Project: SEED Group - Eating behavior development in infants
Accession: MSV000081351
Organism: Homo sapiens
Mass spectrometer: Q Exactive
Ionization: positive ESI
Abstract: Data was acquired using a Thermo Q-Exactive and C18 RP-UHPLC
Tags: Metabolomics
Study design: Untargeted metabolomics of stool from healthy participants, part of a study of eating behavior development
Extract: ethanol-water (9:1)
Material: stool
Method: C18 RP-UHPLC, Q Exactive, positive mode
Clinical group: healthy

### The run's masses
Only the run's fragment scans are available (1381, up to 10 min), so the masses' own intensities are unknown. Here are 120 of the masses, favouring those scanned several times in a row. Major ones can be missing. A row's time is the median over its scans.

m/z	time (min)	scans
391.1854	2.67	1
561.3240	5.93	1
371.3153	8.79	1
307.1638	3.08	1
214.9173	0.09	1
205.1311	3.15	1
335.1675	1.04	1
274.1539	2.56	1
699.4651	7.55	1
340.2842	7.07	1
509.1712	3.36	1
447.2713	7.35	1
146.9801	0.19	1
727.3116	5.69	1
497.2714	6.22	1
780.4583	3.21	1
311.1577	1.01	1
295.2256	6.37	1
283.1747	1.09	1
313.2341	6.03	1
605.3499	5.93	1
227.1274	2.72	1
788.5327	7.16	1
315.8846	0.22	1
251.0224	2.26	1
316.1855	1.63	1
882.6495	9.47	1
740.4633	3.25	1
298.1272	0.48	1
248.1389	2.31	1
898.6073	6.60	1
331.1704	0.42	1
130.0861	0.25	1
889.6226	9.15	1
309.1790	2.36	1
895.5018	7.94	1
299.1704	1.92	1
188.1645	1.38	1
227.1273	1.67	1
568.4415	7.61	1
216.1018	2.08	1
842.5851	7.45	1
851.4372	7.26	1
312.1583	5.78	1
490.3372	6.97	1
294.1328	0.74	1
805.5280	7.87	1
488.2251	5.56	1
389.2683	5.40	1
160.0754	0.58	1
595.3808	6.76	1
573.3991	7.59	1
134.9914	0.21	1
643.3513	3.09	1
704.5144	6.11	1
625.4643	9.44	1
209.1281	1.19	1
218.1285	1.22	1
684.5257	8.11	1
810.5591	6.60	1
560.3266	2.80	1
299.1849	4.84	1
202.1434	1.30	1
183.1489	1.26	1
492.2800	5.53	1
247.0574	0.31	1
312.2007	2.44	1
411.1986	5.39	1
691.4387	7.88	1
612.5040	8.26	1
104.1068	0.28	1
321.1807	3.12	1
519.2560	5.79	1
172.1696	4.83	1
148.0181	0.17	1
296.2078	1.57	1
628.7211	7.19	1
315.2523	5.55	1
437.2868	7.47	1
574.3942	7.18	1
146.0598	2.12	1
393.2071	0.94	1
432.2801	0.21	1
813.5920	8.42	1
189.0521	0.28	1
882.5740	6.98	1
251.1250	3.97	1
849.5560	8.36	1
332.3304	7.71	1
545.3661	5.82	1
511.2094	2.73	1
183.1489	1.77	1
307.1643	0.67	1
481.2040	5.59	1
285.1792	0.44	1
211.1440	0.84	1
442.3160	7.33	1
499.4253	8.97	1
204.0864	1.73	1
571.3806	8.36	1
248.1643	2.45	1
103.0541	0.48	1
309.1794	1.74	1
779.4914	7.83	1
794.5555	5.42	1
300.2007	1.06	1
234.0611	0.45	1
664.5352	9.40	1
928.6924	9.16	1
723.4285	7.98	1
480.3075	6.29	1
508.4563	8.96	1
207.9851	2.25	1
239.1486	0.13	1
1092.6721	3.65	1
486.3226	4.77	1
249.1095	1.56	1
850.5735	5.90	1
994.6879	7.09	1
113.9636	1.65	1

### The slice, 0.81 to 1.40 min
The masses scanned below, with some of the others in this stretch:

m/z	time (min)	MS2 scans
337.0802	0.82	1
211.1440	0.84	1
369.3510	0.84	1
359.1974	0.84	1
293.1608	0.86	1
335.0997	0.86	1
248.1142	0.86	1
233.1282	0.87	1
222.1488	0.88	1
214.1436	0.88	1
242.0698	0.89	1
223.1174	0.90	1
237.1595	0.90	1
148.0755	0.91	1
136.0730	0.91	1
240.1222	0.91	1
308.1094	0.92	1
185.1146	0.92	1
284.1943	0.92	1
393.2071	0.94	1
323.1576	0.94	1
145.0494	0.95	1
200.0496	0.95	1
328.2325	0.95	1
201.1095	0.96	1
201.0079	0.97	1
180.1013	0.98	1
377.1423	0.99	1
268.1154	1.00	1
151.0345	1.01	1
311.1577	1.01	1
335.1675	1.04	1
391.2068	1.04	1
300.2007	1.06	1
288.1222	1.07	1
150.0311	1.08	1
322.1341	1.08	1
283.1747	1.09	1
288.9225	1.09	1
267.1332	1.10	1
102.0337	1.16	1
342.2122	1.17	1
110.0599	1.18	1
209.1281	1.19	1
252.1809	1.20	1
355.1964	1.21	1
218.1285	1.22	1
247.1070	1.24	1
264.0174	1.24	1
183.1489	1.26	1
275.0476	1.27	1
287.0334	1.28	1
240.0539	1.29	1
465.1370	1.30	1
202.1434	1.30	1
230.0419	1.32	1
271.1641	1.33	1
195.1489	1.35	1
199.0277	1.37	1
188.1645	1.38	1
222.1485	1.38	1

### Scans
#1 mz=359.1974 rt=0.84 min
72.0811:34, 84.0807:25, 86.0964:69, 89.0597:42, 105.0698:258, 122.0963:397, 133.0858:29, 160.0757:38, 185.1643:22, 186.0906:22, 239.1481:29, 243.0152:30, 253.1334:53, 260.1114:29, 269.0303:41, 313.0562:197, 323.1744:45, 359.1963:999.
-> Fragments with one fitting formula: 122.0963 C8H12N+, 105.0698 C8H9+, 89.0597 C4H9O2+, 86.0964 C5H12N+, 84.0807 C5H10N+, 72.0811 C4H10N+. Often a marker: 86.0964 (leucine or isoleucine immonium); isomers are possible.

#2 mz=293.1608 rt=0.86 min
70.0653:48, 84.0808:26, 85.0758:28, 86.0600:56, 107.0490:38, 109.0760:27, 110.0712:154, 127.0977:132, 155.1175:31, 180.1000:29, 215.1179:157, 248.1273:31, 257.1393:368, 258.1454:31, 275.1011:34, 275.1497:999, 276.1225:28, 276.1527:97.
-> Ion formula probably C14H21N4O3+. Confidence 0.88. Likely class: Carboxylic acids and derivatives. This scan alone may not settle the call.
Assigned peaks: m/z 275.1497 C14H19N4O2+; m/z 257.1393 C14H17N4O+; m/z 215.1179 C13H15N2O+; m/z 127.0977 C5H11N4+; m/z 110.0712 C5H8N3+; m/z 86.0600 C4H8NO+; m/z 70.0653 C4H8N+

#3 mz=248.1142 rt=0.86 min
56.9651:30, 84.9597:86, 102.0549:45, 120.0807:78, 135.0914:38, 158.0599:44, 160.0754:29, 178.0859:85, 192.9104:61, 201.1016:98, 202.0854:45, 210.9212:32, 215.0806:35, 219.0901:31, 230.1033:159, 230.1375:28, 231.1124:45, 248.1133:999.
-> Precursor loses H2O to 230.1033. Fragments with one fitting formula: 135.0914 C8H11N2+, 120.0807 C8H10N+, 102.0549 C4H8NO2+. Often a marker: 120.0807 (phenylalanine immonium); isomers are possible.

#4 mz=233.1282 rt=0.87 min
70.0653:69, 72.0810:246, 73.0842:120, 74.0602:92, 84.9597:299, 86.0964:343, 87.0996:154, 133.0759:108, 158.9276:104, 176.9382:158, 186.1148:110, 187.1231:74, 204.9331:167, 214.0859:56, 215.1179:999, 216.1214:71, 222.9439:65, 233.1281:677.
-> Composition C13H17N2O2+; not identified further. Confidence 0.95.
Assigned peaks: m/z 233.1281 C13H17N2O2+ (precursor); m/z 215.1179 C13H15N2O+; m/z 187.1231 C12H15N2+; m/z 186.1148 C12H14N2+•; m/z 86.0964 C5H12N+; m/z 74.0602 C3H8NO+; m/z 72.0810 C4H10N+; m/z 70.0653 C4H8N+

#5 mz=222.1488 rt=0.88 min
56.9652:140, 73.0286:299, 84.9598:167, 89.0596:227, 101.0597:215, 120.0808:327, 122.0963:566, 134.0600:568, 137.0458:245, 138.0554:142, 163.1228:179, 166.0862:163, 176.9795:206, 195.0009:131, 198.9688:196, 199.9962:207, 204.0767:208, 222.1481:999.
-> Composition C13H20NO2+; not identified further. Confidence 0.91.
Assigned peaks: m/z 222.1481 C13H20NO2+ (precursor); m/z 166.0862 C9H12NO2+; m/z 138.0554 C7H8NO2+; m/z 134.0600 C8H8NO+; m/z 122.0963 C8H12N+; m/z 120.0808 C8H10N+; m/z 101.0597 C5H9O2+; m/z 73.0286 C3H5O2+

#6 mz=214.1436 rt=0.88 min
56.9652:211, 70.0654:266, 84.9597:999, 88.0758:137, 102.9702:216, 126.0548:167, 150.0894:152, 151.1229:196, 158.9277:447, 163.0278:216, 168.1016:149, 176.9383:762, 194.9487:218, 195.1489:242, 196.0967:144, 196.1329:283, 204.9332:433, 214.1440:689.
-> Composition C11H20NO3+; not identified further. This scan alone may not settle the call. Some main peaks are unassigned, so the spectrum may be mixed.

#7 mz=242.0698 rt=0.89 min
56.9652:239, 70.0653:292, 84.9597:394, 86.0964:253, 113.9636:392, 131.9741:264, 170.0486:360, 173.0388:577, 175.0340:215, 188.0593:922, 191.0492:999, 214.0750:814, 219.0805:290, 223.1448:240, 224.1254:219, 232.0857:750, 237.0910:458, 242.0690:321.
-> Precursor loses CO to 214.0750. Fragments with one fitting formula: 86.0964 C5H12N+, 70.0653 C4H8N+. Often a marker: 86.0964 (leucine or isoleucine immonium), 70.0653 (proline immonium); isomers are possible.

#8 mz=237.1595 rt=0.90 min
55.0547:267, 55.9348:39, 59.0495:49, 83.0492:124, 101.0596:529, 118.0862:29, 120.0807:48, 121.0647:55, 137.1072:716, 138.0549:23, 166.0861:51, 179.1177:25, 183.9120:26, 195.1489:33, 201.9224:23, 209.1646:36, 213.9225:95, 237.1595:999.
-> Composition C13H21N2O2+; not identified further. Confidence 0.98.
Assigned peaks: m/z 237.1595 C13H21N2O2+ (precursor); m/z 209.1646 C12H21N2O+; m/z 195.1489 C11H19N2O+; m/z 166.0861 C9H12NO2+; m/z 137.1072 C8H13N2+; m/z 121.0647 C8H9O+; m/z 120.0807 C8H10N+; m/z 118.0862 C5H12NO2+; m/z 101.0596 C5H9O2+; m/z 83.0492 C5H7O+; m/z 59.0495 C3H7O+; m/z 55.0547 C4H7+

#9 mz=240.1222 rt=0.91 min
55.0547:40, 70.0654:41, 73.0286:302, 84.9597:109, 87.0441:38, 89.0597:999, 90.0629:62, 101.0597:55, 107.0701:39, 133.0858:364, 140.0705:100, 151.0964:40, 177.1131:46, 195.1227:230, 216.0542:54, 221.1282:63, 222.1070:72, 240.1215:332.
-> Composition C12H18NO4+; not identified further. Another ion of the same compound would help confirm this. Confidence 0.93.
Assigned peaks: m/z 240.1215 C12H18NO4+ (precursor); m/z 151.0964 C6H15O4+; m/z 140.0705 C7H10NO2+; m/z 101.0597 C5H9O2+; m/z 89.0597 C4H9O2+; m/z 73.0286 C3H5O2+; m/z 70.0654 C4H8N+

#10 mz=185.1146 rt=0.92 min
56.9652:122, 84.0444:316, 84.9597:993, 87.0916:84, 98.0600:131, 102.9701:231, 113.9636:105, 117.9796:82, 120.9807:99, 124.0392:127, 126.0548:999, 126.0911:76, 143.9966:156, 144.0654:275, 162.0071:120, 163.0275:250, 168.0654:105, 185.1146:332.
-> Composition C8H18NaO3+; not identified further. Another ion of the same compound would help confirm this. Some main peaks are unassigned, so the spectrum may be mixed.

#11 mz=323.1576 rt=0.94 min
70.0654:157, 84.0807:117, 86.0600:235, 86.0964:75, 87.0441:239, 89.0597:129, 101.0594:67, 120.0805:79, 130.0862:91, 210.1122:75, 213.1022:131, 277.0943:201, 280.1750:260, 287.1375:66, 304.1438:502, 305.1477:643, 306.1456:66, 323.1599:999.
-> Precursor loses H2O to 305.1477, 2 H2O to 287.1375. Fragments with one fitting formula: 130.0862 C6H12NO2+, 120.0805 C8H10N+, 101.0594 C5H9O2+, 89.0597 C4H9O2+, 87.0441 C4H7O2+, 86.0964 C5H12N+, 86.0600 C4H8NO+, 84.0807 C5H10N+, 70.0654 C4H8N+. Often a marker: 89.0597 (polyethylene glycol unit), 84.0807 (lysine or pipecolate immonium), 70.0654 (proline immonium); isomers are possible.

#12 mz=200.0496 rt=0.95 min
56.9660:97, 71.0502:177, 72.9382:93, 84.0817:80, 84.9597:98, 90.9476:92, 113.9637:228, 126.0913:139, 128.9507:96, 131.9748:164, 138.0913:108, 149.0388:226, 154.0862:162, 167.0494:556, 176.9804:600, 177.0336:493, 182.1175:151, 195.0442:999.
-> Unassigned.

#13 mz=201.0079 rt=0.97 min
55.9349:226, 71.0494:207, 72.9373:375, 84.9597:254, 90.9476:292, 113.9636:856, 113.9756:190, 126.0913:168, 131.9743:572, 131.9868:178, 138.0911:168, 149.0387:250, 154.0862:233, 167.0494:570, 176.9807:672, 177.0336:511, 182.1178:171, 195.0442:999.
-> Likely inorganic or metal-containing ion. This scan alone may not settle the call. Confidence 0.74.

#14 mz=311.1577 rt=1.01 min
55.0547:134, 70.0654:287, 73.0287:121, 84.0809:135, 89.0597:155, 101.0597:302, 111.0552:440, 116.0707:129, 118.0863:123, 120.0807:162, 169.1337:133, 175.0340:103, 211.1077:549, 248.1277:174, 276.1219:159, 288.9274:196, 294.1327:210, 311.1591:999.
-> Precursor loses H2O + NH3 to 276.1219. Fragments with one fitting formula: 169.1337 C9H17N2O+, 120.0807 C8H10N+, 118.0863 C5H12NO2+, 116.0707 C5H10NO2+, 111.0552 C5H7N2O+, 101.0597 C5H9O2+, 89.0597 C4H9O2+, 84.0809 C5H10N+, 73.0287 C3H5O2+, 70.0654 C4H8N+, 55.0547 C4H7+. Often a marker: 120.0807 (phenylalanine immonium), 89.0597 (polyethylene glycol unit), 84.0809 (lysine or pipecolate immonium); isomers are possible. Formula candidates: C13H24N2NaO5+ 0.09.

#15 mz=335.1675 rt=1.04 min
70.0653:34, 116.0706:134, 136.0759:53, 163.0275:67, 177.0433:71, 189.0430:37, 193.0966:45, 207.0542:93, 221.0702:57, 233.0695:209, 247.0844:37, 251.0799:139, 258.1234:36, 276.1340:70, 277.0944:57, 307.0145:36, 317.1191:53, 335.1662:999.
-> Probably not a sample metabolite as such: calcium adduct ion, CaC13H31N2O3S+. Confidence 0.54.

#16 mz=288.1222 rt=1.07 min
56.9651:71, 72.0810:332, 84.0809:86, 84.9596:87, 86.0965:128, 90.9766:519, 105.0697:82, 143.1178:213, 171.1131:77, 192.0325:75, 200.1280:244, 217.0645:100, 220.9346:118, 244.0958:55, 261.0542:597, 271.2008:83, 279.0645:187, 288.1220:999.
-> Composition C16H18NO4+; not identified further. This scan alone may not settle the call.

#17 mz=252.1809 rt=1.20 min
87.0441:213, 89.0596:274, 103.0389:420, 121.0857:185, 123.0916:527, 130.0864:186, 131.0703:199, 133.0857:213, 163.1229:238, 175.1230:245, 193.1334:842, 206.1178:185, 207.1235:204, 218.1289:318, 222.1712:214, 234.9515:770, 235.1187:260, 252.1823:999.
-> Precursor loses CH2O to 222.1712, C2H7N to 207.1235. Fragments with one fitting formula: 163.1229 C10H15N2+, 123.0916 C7H11N2+, 121.0857 C5H13O3+, 89.0596 C4H9O2+. Often a marker: 89.0596 (polyethylene glycol unit); isomers are possible.

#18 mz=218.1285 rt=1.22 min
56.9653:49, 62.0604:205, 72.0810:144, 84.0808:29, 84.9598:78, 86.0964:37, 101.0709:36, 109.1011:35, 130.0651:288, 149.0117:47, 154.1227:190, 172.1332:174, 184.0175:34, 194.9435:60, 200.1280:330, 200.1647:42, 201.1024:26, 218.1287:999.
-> Ion formula probably C12H16N3O+. This spectrum alone may not be enough to confirm it.

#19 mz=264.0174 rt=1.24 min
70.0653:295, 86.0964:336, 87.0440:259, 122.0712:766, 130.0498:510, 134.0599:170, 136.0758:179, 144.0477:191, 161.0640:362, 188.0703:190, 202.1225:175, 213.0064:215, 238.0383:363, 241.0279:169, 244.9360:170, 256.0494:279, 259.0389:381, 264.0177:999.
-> Fragments with one fitting formula: 130.0498 C5H8NO3+, 87.0440 C4H7O2+, 70.0653 C4H8N+. Often a marker: 70.0653 (proline immonium); isomers are possible.

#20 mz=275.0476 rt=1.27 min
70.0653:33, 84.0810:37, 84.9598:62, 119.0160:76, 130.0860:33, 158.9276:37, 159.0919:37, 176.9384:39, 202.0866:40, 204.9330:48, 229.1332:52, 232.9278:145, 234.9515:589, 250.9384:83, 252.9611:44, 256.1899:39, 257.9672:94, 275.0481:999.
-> Ion formula probably C13H11N2O3S+.

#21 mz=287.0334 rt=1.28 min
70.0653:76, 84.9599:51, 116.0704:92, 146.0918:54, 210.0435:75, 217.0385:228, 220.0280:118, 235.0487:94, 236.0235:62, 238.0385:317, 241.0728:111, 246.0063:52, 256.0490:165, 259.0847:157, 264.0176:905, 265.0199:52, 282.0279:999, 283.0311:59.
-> Fragments with one fitting formula: 70.0653 C4H8N+.

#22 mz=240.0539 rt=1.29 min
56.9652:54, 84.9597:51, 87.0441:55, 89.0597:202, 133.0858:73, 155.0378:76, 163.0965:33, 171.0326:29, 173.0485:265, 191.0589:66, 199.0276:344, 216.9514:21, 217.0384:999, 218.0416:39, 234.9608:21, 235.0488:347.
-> Likely metal adduct ion. Confidence 0.58.

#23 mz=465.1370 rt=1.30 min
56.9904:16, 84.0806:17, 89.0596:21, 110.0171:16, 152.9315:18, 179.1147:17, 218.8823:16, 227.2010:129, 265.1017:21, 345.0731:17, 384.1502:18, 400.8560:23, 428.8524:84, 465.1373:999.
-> Fragments with one fitting formula: 89.0596 C4H9O2+, 84.0806 C5H10N+. Often a marker: 89.0596 (polyethylene glycol unit); isomers are possible.

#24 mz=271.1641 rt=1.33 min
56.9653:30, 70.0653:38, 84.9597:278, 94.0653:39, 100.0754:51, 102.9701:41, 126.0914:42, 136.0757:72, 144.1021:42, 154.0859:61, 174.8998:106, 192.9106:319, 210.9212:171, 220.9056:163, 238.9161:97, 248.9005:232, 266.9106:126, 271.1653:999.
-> Fragments with one fitting formula: 144.1021 C7H14NO2+, 136.0757 C8H10NO+, 126.0914 C7H12NO+, 94.0653 C6H8N+, 70.0653 C4H8N+. Often a marker: 136.0757 (tyrosine immonium); isomers are possible.

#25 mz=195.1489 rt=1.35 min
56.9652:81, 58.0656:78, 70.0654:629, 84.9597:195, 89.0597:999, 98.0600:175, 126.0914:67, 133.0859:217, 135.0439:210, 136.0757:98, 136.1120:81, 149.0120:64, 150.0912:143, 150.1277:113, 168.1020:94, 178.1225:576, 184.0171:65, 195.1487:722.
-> Ion formula probably C11H19N2O+. Confidence 0.61.
Assigned peaks: m/z 195.1487 C11H19N2O+ (precursor); m/z 178.1225 C11H16NO+; m/z 150.1277 C10H16N+; m/z 150.0912 C9H12NO+; m/z 136.1120 C9H14N+; m/z 136.0757 C8H10NO+; m/z 126.0914 C7H12NO+; m/z 98.0600 C5H8NO+; m/z 70.0654 C4H8N+; m/z 58.0656 C3H8N+

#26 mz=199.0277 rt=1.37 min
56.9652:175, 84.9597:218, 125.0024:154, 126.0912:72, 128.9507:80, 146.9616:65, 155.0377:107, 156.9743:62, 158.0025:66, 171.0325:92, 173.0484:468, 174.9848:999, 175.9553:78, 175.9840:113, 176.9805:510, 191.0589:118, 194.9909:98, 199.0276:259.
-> Precursor loses CO2 to 155.0377.

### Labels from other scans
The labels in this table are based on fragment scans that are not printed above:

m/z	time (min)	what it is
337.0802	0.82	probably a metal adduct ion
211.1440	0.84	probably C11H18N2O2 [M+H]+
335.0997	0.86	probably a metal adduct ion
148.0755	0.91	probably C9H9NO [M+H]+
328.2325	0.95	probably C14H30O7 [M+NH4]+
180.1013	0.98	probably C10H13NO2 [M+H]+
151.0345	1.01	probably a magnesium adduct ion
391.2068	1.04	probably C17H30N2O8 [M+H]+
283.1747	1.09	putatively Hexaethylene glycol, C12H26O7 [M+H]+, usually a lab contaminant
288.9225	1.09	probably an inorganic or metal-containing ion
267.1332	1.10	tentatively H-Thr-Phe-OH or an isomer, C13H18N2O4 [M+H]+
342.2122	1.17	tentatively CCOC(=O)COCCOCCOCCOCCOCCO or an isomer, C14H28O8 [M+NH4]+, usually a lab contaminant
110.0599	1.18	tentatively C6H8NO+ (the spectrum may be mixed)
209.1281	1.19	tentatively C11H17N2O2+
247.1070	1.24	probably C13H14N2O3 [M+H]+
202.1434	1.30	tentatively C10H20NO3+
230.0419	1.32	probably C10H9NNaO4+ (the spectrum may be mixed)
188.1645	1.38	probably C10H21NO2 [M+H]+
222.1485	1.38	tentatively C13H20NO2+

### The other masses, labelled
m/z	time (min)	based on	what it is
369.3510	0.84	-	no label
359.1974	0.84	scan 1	no label
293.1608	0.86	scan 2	tentatively C14H21N4O3+
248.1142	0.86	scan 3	no label
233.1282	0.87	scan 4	C13H17N2O2+
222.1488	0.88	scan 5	C13H20NO2+
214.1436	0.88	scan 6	probably C11H20NO3+ (the spectrum may be mixed)
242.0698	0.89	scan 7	no label
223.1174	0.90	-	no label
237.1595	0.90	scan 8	C13H21N2O2+
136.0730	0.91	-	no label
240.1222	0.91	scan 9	probably C12H18NO4+
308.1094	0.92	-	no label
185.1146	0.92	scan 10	probably C8H18NaO3+ (the spectrum may be mixed)
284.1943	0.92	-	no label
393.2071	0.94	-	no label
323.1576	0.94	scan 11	no label
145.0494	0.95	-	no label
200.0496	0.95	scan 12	no label
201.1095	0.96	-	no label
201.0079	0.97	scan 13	probably an inorganic or metal-containing ion
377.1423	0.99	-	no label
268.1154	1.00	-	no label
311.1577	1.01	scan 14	no label
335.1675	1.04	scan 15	probably a calcium adduct ion
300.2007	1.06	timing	probably [M+NH4]+ of the molecule that gives 283.1747 (putatively Hexaethylene glycol), usually a lab contaminant
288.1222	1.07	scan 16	probably C16H18NO4+
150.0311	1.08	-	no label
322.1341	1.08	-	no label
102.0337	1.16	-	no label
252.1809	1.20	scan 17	no label
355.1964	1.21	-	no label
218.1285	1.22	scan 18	tentatively C12H16N3O+
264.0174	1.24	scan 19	no label
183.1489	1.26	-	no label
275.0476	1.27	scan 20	tentatively C13H11N2O3S+
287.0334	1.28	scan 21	no label
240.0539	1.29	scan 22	probably a metal adduct ion
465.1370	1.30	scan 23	no label
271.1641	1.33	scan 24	no label
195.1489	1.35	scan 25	tentatively C11H19N2O+
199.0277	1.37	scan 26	no label

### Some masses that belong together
- At 1.09 min, 2 masses probably come from one molecule, putatively Hexaethylene glycol (C12H26O7), usually a lab contaminant: 283.1747 [M+H]+ and 300.2007 [M+NH4]+.